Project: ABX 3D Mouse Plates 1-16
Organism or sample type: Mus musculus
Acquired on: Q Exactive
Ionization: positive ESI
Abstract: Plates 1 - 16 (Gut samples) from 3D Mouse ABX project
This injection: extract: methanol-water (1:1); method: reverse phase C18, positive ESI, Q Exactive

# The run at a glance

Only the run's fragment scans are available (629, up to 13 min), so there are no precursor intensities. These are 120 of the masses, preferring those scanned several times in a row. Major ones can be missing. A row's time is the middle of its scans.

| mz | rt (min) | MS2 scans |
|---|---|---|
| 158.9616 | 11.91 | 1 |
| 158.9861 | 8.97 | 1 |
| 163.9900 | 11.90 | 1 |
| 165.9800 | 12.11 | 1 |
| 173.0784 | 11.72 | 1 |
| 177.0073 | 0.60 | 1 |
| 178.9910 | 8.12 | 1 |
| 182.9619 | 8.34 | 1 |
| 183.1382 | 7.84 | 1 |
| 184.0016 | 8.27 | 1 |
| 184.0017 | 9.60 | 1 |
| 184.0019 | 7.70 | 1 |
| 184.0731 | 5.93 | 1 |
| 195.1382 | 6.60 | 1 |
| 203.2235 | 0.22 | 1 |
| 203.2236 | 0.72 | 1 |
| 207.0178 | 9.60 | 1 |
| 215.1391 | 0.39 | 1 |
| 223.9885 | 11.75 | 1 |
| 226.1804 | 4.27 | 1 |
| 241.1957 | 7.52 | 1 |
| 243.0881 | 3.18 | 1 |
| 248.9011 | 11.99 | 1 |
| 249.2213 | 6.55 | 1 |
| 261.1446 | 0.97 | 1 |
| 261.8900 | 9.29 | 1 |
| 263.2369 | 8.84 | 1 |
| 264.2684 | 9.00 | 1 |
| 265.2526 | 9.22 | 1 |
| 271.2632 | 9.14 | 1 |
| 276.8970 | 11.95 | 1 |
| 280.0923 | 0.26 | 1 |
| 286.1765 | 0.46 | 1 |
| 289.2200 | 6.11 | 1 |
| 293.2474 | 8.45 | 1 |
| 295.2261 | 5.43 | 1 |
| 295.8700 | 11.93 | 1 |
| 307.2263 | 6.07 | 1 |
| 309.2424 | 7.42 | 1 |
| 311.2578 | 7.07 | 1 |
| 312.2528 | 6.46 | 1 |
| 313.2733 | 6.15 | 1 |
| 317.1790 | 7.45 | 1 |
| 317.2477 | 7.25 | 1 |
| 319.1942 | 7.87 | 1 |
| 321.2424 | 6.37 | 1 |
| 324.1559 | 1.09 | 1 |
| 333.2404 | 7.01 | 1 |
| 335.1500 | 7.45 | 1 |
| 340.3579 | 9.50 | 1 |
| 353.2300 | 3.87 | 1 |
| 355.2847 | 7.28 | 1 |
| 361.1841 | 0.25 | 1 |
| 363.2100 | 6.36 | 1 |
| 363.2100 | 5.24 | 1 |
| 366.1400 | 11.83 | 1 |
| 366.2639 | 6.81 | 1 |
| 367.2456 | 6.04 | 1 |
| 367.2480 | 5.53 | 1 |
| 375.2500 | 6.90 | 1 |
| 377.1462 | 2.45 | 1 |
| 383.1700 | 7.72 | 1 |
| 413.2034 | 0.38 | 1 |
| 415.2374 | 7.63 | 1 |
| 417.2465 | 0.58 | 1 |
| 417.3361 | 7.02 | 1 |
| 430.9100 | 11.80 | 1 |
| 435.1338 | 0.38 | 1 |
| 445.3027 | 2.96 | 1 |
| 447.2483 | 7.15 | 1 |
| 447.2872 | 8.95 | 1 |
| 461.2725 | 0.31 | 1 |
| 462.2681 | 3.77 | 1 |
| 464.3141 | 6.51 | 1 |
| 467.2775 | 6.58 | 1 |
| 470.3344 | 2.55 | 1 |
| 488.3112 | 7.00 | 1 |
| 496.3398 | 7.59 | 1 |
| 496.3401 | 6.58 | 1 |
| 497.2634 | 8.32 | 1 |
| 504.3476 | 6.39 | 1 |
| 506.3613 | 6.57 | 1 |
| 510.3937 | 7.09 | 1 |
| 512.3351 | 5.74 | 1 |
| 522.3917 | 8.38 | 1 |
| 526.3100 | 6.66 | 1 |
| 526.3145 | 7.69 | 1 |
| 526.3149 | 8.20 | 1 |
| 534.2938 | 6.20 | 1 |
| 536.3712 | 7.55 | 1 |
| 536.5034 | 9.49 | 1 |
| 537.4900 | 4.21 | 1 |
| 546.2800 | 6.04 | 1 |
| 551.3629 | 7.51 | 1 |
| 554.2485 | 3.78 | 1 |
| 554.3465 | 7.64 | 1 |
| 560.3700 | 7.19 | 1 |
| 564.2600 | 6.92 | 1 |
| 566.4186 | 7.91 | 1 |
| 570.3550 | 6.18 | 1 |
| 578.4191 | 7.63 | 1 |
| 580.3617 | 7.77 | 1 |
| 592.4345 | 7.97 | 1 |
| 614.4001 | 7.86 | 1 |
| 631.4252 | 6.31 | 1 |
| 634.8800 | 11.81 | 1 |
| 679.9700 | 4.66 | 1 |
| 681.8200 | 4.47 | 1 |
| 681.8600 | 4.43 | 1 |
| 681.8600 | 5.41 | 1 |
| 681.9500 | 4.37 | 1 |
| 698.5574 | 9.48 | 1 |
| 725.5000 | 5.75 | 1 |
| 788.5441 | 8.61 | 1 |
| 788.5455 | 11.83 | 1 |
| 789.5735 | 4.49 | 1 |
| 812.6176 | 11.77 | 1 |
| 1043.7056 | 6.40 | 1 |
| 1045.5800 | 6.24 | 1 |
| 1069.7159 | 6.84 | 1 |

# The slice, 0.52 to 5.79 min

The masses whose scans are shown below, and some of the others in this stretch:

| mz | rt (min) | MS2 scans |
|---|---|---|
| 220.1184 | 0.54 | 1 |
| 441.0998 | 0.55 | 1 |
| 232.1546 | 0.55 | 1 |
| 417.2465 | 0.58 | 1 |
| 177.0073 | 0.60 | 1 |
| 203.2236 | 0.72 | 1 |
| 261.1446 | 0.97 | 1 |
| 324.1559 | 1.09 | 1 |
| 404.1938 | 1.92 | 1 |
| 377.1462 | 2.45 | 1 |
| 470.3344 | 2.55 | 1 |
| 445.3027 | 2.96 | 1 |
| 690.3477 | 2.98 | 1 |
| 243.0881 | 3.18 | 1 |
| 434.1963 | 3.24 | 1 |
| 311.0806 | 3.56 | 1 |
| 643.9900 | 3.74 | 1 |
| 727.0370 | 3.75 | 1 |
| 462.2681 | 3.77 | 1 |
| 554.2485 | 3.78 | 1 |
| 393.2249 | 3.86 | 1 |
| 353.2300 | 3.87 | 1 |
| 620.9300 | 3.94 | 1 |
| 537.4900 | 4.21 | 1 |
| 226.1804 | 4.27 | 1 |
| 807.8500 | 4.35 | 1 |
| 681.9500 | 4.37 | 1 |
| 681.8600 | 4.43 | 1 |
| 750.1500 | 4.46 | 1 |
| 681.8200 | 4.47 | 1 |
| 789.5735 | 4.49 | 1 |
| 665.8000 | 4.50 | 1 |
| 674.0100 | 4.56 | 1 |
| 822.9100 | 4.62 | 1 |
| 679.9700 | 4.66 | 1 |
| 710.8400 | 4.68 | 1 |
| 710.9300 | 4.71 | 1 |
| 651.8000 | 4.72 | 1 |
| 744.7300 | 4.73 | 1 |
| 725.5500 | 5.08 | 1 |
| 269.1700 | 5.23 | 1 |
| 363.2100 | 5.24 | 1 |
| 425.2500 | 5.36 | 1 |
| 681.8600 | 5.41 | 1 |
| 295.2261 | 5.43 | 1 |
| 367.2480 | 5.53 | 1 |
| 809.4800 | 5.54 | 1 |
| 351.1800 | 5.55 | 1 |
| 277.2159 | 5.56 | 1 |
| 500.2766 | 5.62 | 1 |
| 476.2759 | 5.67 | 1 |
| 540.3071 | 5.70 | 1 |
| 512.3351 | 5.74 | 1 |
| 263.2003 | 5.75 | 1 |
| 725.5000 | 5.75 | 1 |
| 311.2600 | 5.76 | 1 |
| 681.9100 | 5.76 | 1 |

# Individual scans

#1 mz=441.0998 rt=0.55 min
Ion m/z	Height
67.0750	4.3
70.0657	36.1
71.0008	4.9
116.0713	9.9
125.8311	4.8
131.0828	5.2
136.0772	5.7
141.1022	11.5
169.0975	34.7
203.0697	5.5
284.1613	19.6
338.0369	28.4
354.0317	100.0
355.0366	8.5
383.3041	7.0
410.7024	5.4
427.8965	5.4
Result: By mass alone: 169.0975 C8H13N2O2+, 116.0713 C5H10NO2+, 70.0657 C4H8N+.

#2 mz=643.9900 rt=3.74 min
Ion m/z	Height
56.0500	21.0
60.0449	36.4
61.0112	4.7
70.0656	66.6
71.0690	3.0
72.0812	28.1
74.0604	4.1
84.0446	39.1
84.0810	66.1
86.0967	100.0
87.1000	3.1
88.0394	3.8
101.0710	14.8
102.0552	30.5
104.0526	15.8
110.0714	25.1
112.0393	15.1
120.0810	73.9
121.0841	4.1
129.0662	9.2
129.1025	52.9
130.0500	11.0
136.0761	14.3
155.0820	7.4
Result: By mass alone: 155.0820 C7H11N2O2+, 136.0761 C8H10NO+, 130.0500 C5H8NO3+, 129.1025 C6H13N2O+, 129.0662 C5H9N2O2+, 120.0810 C8H10N+, 112.0393 C5H6NO2+, 110.0714 C5H8N3+, 102.0552 C4H8NO2+, 101.0710 C4H9N2O+, 86.0967 C5H12N+, 84.0810 C5H10N+, 84.0446 C4H6NO+, 72.0812 C4H10N+, 70.0656 C4H8N+, 60.0449 C2H6NO+, 56.0500 C3H6N+.

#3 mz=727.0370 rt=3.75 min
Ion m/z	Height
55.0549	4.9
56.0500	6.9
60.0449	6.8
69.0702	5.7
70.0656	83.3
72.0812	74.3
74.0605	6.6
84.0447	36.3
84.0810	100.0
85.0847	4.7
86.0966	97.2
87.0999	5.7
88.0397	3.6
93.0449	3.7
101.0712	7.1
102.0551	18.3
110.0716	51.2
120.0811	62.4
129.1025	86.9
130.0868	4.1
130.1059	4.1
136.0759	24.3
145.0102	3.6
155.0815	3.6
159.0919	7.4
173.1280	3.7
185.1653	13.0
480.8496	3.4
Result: By mass alone: 159.0919 C10H11N2+, 136.0759 C8H10NO+, 129.1025 C6H13N2O+, 120.0811 C8H10N+, 102.0551 C4H8NO2+, 101.0712 C4H9N2O+, 86.0966 C5H12N+, 84.0810 C5H10N+, 84.0447 C4H6NO+, 74.0605 C3H8NO+, 72.0812 C4H10N+, 70.0656 C4H8N+, 69.0702 C5H9+, 60.0449 C2H6NO+, 56.0500 C3H6N+.

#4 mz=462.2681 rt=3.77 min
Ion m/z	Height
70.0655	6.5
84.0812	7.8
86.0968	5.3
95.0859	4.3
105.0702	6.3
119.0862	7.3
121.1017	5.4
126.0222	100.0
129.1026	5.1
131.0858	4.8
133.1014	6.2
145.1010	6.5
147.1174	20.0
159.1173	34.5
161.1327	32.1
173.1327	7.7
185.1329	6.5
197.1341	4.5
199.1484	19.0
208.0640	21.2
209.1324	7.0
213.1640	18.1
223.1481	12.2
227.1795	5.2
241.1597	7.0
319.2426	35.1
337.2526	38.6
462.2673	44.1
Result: Level 3: related to the [M+H-H2O]+ ion of a known compound, CC(CCC(=O)NCCS(=O)(=O)O)C1CCC2C3CCC4CCCCC4(C)C3CC(O)C12C, with -H4 (-4.0313 Da). That gives C26H40NO4S+. The scaffold is a hypothesis.
Annotated peaks: 462.2673: C26H40NO4S+ (precursor); 337.2526: C24H33O+ (loss of C2H7NO3S); 319.2426: C24H31+; 241.1597: C17H21O+; 227.1795: C17H23+; 223.1481: C17H19+; 213.1640: C16H21+; 209.1324: C16H17+; 208.0640: C7H14NO4S+; 199.1484: C15H19+; 185.1329: C14H17+; 173.1327: C13H17+; 161.1327: C12H17+; 159.1173: C12H15+; 147.1174: C11H15+; 145.1010: C11H13+; 133.1014: C10H13+; 131.0858: C10H11+; 126.0222: C2H8NO3S+; 121.1017: C9H13+; 119.0862: C9H11+; 105.0702: C8H9+; 95.0859: C7H11+

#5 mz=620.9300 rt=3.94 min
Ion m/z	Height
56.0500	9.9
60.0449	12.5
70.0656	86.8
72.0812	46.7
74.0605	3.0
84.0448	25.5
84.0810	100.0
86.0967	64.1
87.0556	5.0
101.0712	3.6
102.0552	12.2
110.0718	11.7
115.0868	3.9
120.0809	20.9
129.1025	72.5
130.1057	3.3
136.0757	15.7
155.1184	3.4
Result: By mass alone: 129.1025 C6H13N2O+, 120.0809 C8H10N+, 102.0552 C4H8NO2+, 87.0556 C3H7N2O+, 86.0967 C5H12N+, 84.0810 C5H10N+, 84.0448 C4H6NO+, 72.0812 C4H10N+, 70.0656 C4H8N+, 60.0449 C2H6NO+, 56.0500 C3H6N+.

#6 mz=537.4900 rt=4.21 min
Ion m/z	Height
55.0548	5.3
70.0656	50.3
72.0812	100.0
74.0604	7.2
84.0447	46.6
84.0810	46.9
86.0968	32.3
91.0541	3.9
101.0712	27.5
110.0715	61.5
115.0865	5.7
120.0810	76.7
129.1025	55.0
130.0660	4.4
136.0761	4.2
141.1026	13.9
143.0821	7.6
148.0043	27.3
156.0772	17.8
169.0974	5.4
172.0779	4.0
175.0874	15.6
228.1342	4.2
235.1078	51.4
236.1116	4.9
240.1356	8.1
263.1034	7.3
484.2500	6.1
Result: By mass alone: 169.0974 C8H13N2O2+, 143.0821 C6H11N2O2+, 141.1026 C7H13N2O+, 129.1025 C6H13N2O+, 120.0810 C8H10N+, 115.0865 C5H11N2O+, 110.0715 C5H8N3+, 101.0712 C4H9N2O+, 86.0968 C5H12N+, 84.0810 C5H10N+, 84.0447 C4H6NO+, 74.0604 C3H8NO+, 72.0812 C4H10N+, 70.0656 C4H8N+, 55.0548 C4H7+.

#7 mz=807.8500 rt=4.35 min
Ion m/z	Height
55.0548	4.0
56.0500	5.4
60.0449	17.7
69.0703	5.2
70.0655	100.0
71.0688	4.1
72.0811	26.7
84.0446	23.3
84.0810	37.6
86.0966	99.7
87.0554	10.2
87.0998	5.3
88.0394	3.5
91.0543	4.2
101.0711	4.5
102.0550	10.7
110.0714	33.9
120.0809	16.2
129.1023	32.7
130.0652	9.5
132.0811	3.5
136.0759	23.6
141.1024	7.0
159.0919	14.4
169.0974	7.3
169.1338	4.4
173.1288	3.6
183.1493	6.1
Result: By mass alone: 159.0919 C10H11N2+, 141.1024 C7H13N2O+, 136.0759 C8H10NO+, 130.0652 C9H8N+, 129.1023 C6H13N2O+, 120.0809 C8H10N+, 110.0714 C5H8N3+, 102.0550 C4H8NO2+, 87.0554 C3H7N2O+, 86.0966 C5H12N+, 84.0810 C5H10N+, 84.0446 C4H6NO+, 72.0811 C4H10N+, 70.0655 C4H8N+, 69.0703 C5H9+, 60.0449 C2H6NO+, 56.0500 C3H6N+.

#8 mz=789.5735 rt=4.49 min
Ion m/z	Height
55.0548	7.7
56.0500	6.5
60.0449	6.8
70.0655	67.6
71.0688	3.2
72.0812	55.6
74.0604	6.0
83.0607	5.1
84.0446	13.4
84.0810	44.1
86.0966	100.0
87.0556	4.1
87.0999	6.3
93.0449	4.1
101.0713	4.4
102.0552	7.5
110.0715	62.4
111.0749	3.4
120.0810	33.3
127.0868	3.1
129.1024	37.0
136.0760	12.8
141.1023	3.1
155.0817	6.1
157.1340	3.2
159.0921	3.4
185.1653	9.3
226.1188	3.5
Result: By mass alone: 155.0817 C7H11N2O2+, 136.0760 C8H10NO+, 129.1024 C6H13N2O+, 120.0810 C8H10N+, 110.0715 C5H8N3+, 102.0552 C4H8NO2+, 86.0966 C5H12N+, 84.0810 C5H10N+, 84.0446 C4H6NO+, 83.0607 C4H7N2+, 74.0604 C3H8NO+, 72.0812 C4H10N+, 70.0655 C4H8N+, 60.0449 C2H6NO+, 56.0500 C3H6N+, 55.0548 C4H7+.

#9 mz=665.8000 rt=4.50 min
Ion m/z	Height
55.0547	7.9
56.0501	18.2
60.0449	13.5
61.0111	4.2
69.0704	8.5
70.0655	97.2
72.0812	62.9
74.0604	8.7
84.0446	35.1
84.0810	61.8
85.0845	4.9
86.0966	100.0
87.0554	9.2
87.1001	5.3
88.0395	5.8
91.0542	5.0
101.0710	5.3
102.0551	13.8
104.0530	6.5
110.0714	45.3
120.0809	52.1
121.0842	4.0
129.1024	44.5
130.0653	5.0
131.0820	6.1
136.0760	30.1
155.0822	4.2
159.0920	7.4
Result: By mass alone: 159.0920 C10H11N2+, 136.0760 C8H10NO+, 131.0820 C5H11N2O2+, 130.0653 C9H8N+, 129.1024 C6H13N2O+, 120.0809 C8H10N+, 110.0714 C5H8N3+, 102.0551 C4H8NO2+, 101.0710 C4H9N2O+, 88.0395 C3H6NO2+, 87.0554 C3H7N2O+, 86.0966 C5H12N+, 84.0810 C5H10N+, 84.0446 C4H6NO+, 74.0604 C3H8NO+, 72.0812 C4H10N+, 70.0655 C4H8N+, 69.0704 C5H9+, 60.0449 C2H6NO+, 56.0501 C3H6N+, 55.0547 C4H7+.

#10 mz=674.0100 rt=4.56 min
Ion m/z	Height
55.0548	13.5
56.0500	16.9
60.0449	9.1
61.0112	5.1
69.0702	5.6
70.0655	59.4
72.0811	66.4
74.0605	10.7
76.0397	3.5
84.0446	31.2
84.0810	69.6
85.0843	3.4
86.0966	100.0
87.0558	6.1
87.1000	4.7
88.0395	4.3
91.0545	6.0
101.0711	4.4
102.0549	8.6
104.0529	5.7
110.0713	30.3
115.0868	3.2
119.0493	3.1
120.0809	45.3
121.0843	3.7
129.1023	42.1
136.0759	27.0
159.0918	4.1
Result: By mass alone: 136.0759 C8H10NO+, 120.0809 C8H10N+, 110.0713 C5H8N3+, 102.0549 C4H8NO2+, 91.0545 C7H7+, 87.0558 C3H7N2O+, 86.0966 C5H12N+, 84.0810 C5H10N+, 84.0446 C4H6NO+, 74.0605 C3H8NO+, 72.0811 C4H10N+, 70.0655 C4H8N+, 69.0702 C5H9+, 60.0449 C2H6NO+, 56.0500 C3H6N+, 55.0548 C4H7+.

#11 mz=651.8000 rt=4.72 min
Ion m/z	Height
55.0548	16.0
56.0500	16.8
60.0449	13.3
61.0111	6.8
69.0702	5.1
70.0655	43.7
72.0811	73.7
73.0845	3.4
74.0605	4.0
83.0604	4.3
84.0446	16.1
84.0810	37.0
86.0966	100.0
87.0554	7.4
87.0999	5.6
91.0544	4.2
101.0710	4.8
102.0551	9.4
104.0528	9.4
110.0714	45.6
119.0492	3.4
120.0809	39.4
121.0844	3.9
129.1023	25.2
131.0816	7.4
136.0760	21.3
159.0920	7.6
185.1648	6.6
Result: By mass alone: 159.0920 C10H11N2+, 136.0760 C8H10NO+, 131.0816 C5H11N2O2+, 120.0809 C8H10N+, 110.0714 C5H8N3+, 102.0551 C4H8NO2+, 87.0554 C3H7N2O+, 86.0966 C5H12N+, 84.0810 C5H10N+, 84.0446 C4H6NO+, 72.0811 C4H10N+, 70.0655 C4H8N+, 69.0702 C5H9+, 60.0449 C2H6NO+, 56.0500 C3H6N+, 55.0548 C4H7+.

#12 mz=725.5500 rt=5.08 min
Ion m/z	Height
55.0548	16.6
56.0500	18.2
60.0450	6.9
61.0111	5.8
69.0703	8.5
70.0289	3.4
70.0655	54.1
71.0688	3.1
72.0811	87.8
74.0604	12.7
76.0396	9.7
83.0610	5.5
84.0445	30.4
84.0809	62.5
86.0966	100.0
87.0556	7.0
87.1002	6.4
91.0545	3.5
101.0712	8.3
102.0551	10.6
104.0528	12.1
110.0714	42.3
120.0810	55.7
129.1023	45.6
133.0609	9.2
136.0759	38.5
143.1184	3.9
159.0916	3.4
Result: By mass alone: 136.0759 C8H10NO+, 129.1023 C6H13N2O+, 120.0810 C8H10N+, 110.0714 C5H8N3+, 102.0551 C4H8NO2+, 101.0712 C4H9N2O+, 87.0556 C3H7N2O+, 86.0966 C5H12N+, 84.0809 C5H10N+, 84.0445 C4H6NO+, 83.0610 C4H7N2+, 76.0396 C2H6NO2+, 74.0604 C3H8NO+, 72.0811 C4H10N+, 70.0655 C4H8N+, 69.0703 C5H9+, 60.0450 C2H6NO+, 56.0500 C3H6N+, 55.0548 C4H7+.

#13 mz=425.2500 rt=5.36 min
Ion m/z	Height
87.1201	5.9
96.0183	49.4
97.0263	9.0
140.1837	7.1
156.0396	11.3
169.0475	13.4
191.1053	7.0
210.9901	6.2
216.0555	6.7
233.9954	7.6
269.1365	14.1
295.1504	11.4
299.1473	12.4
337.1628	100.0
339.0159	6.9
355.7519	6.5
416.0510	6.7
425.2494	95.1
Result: Likely formula C21H38O7 ([M+Na]+, ion C21H38NaO7+). This scan alone may not settle the call. (p = 0.86).
Annotated peaks: 425.2494: C21H38NaO7+ (precursor); 337.1628: C16H26NaO6+ (loss of C5H12O); 299.1473: C13H24NaO6+ (loss of C8H14O); 269.1365: C12H22NaO5+ (loss of C9H16O2); 191.1053: C10H16NaO2+; 169.0475: C6H10NaO4+; 97.0263: C3H6NaO2+

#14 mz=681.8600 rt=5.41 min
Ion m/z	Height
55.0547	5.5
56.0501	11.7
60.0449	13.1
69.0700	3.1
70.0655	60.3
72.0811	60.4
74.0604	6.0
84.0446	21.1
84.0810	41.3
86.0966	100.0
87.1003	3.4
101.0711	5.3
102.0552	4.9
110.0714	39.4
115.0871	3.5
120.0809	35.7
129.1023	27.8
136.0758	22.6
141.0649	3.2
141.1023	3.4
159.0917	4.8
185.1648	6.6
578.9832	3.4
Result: By mass alone: 129.1023 C6H13N2O+, 120.0809 C8H10N+, 110.0714 C5H8N3+, 101.0711 C4H9N2O+, 86.0966 C5H12N+, 84.0810 C5H10N+, 84.0446 C4H6NO+, 74.0604 C3H8NO+, 72.0811 C4H10N+, 70.0655 C4H8N+, 60.0449 C2H6NO+, 56.0501 C3H6N+, 55.0547 C4H7+.

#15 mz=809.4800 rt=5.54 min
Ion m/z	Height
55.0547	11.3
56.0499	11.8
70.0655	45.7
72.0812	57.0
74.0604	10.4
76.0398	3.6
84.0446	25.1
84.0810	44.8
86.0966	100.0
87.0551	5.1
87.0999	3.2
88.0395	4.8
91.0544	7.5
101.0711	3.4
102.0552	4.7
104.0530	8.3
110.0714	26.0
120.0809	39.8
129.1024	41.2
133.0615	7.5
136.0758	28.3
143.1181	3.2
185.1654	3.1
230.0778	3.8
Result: By mass alone: 136.0758 C8H10NO+, 129.1024 C6H13N2O+, 120.0809 C8H10N+, 110.0714 C5H8N3+, 91.0544 C7H7+, 87.0551 C3H7N2O+, 86.0966 C5H12N+, 84.0810 C5H10N+, 84.0446 C4H6NO+, 74.0604 C3H8NO+, 72.0812 C4H10N+, 70.0655 C4H8N+, 56.0499 C3H6N+, 55.0547 C4H7+.

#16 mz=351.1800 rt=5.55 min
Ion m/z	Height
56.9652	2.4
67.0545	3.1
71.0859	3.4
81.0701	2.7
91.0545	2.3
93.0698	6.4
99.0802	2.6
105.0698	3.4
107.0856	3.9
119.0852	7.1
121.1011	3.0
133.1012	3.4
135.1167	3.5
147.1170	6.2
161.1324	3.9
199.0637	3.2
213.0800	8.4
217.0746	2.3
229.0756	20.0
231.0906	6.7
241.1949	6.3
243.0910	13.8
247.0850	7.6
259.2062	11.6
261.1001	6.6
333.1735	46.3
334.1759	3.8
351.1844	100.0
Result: By mass alone: 161.1324 C12H17+, 147.1170 C11H15+, 135.1167 C10H15+, 133.1012 C10H13+, 121.1011 C9H13+, 119.0852 C9H11+, 107.0856 C8H11+, 105.0698 C8H9+, 93.0698 C7H9+, 81.0701 C6H9+, 71.0859 C5H11+, 67.0545 C5H7+.

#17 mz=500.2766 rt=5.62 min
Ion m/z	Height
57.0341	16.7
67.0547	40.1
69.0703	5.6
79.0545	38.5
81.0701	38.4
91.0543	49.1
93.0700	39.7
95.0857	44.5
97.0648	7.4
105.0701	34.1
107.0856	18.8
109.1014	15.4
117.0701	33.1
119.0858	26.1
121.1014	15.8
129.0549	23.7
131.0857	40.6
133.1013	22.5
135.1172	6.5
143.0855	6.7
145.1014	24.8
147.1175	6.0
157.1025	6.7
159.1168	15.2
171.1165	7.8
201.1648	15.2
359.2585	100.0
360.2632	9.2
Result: LPE 20:5, C25H42NO7P, [M+H]+; lysophosphatidylethanolamine by its class-specific fragments. The chain is known only by its carbons and double bonds.
Annotated peaks: 359.2585: C23H35O3+ (loss of C2H8NO4P); 201.1648: C15H21+; 171.1165: C13H15+; 159.1168: C12H15+; 147.1175: C11H15+; 145.1014: C11H13+; 143.0855: C11H11+; 135.1172: C10H15+; 133.1013: C10H13+; 131.0857: C10H11+; 129.0549: C6H9O3+; 121.1014: C9H13+; 119.0858: C9H11+; 117.0701: C9H9+; 109.1014: C8H13+; 107.0856: C8H11+; 105.0701: C8H9+; 97.0648: C6H9O+; 95.0857: C7H11+; 93.0700: C7H9+; 91.0543: C7H7+; 81.0701: C6H9+; 79.0545: C6H7+; 69.0703: C5H9+; 67.0547: C5H7+; 57.0341: C3H5O+

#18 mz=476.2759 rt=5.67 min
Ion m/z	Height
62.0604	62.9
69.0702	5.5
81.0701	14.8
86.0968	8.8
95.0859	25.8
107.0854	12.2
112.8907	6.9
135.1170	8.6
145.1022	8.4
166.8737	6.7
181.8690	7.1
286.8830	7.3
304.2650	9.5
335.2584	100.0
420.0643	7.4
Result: lysophosphatidylethanolamine; LPE 18:3; C23H42NO7P; [M+H]+.
Annotated peaks: 335.2584: C21H35O3+ (loss of C2H8NO4P); 304.2650: C20H34NO+ (loss of C3H9O6P); 145.1022: C11H13+; 135.1170: C10H15+; 107.0854: C8H11+; 95.0859: C7H11+; 81.0701: C6H9+; 69.0702: C5H9+; 62.0604: C2H8NO+

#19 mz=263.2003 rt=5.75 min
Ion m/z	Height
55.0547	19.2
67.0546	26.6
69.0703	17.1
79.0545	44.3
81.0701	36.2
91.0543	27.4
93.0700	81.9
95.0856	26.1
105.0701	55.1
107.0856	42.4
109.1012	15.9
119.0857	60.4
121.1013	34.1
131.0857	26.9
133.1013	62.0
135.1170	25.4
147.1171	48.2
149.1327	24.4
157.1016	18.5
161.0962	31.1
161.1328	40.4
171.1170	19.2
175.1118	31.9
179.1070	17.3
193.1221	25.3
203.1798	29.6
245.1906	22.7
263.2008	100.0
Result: Composition C17H27O2+; not identified further. (p = 1.00).
Annotated peaks: 263.2008: C17H27O2+ (precursor); 245.1906: C17H25O+ (loss of H2O); 203.1798: C15H23+ (loss of C2H4O2); 193.1221: C12H17O2+ (loss of C5H10); 179.1070: C11H15O2+ (loss of C6H12); 175.1118: C12H15O+ (loss of C5H12O); 161.1328: C12H17+ (loss of C5H10O2); 161.0962: C11H13O+ (loss of C6H14O); 149.1327: C11H17+ (loss of C6H10O2); 147.1171: C11H15+ (loss of C6H12O2); 135.1170: C10H15+ (loss of C7H12O2); 133.1013: C10H13+ (loss of C7H14O2); 131.0857: C10H11+ (loss of C7H16O2); 121.1013: C9H13+ (loss of C8H14O2); 119.0857: C9H11+ (loss of C8H16O2); 109.1012: C8H13+ (loss of C9H14O2); 107.0856: C8H11+ (loss of C9H16O2); 105.0701: C8H9+ (loss of C9H18O2); 95.0856: C7H11+ (loss of C10H16O2); 93.0700: C7H9+ (loss of C10H18O2); 91.0543: C7H7+ (loss of C10H20O2); 81.0701: C6H9+ (loss of C11H18O2); 79.0545: C6H7+ (loss of C11H20O2); 69.0703: C5H9+ (loss of C12H18O2); 67.0546: C5H7+ (loss of C12H20O2); 55.0547: C4H7+

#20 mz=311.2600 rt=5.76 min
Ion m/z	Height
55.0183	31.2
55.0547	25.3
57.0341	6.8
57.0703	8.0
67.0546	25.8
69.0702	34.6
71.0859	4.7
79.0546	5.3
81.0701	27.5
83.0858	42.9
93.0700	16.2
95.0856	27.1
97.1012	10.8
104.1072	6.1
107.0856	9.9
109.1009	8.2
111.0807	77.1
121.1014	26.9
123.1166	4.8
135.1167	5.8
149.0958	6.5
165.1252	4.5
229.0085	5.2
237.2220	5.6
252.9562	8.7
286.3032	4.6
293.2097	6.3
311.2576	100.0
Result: Tentative composition C19H35O3+. (p = 0.80).
Annotated peaks: 311.2576: C19H35O3+ (precursor); 237.2220: C16H29O+ (loss of C3H6O2); 149.0958: C10H13O+; 135.1167: C10H15+ (loss of C9H20O3); 123.1166: C9H15+ (loss of C10H20O3); 121.1014: C9H13+ (loss of C10H22O3); 111.0807: C7H11O+; 109.1009: C8H13+; 107.0856: C8H11+; 97.1012: C7H13+; 95.0856: C7H11+; 93.0700: C7H9+; 83.0858: C6H11+; 81.0701: C6H9+; 79.0546: C6H7+; 71.0859: C5H11+; 69.0702: C5H9+; 67.0546: C5H7+; 57.0703: C4H9+; 57.0341: C3H5O+; 55.0547: C4H7+; 55.0183: C3H3O+

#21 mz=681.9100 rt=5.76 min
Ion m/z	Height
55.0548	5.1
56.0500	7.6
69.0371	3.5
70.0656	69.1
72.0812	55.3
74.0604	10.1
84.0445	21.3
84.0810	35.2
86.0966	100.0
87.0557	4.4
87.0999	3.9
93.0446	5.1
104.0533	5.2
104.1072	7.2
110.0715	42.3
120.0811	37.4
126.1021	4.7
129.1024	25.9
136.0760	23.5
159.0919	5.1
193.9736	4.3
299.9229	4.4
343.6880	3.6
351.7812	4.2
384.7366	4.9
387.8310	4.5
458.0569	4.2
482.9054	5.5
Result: By mass alone: 159.0919 C10H11N2+, 136.0760 C8H10NO+, 129.1024 C6H13N2O+, 120.0811 C8H10N+, 110.0715 C5H8N3+, 104.1072 C5H14NO+, 93.0446 C5H5N2+, 86.0966 C5H12N+, 84.0810 C5H10N+, 84.0445 C4H6NO+, 74.0604 C3H8NO+, 72.0812 C4H10N+, 70.0656 C4H8N+, 56.0500 C3H6N+, 55.0548 C4H7+.

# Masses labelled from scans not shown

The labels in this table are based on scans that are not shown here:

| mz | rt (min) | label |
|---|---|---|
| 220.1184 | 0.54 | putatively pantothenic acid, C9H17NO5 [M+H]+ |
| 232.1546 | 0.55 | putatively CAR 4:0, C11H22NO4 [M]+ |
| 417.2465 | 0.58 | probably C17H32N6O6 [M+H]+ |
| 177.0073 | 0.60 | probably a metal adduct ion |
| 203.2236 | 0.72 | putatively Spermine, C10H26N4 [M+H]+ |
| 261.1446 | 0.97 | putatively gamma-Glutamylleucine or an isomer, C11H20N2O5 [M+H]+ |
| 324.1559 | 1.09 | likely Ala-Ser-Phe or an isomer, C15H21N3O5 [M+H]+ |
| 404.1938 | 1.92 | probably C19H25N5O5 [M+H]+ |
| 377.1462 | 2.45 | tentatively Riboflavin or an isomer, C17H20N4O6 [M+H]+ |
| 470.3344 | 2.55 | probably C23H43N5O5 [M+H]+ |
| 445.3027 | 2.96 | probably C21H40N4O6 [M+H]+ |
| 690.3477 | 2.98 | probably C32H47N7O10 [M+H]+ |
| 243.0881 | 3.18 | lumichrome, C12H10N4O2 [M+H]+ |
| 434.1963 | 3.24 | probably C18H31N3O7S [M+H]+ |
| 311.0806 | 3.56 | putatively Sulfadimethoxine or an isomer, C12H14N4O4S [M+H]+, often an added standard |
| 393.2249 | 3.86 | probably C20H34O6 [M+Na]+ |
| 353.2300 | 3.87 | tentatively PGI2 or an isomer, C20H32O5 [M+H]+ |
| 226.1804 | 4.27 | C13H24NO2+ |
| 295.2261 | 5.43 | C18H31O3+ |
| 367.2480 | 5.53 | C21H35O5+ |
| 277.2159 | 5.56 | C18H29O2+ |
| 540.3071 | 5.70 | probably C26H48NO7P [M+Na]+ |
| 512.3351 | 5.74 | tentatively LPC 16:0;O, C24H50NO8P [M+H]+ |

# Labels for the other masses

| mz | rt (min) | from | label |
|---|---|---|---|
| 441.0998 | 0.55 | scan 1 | not assigned |
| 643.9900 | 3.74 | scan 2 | not assigned |
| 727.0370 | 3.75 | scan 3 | not assigned |
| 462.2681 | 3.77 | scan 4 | C26H40NO4S+ |
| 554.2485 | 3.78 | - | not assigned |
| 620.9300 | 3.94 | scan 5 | not assigned |
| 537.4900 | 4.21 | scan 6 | not assigned |
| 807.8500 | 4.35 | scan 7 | not assigned |
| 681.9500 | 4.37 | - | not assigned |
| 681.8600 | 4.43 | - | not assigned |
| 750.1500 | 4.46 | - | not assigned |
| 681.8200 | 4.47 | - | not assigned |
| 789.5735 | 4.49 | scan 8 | not assigned |
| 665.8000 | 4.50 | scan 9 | not assigned |
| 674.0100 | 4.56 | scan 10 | not assigned |
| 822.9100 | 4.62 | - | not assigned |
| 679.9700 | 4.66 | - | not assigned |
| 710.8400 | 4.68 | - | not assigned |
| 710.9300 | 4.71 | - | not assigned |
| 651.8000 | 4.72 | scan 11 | not assigned |
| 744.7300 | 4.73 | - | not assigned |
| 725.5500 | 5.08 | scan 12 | not assigned |
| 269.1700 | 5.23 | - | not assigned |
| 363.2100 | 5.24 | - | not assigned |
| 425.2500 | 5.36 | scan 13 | probably C21H38O7 [M+Na]+ |
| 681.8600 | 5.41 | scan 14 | not assigned |
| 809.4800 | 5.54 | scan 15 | not assigned |
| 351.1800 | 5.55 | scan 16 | not assigned |
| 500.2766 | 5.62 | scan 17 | LPE 20:5, C25H42NO7P [M+H]+ |
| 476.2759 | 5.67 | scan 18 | LPE 18:3, C23H42NO7P [M+H]+ |
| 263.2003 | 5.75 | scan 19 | C17H27O2+ |
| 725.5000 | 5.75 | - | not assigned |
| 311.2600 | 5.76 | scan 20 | tentatively C19H35O3+ |
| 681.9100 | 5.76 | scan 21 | not assigned |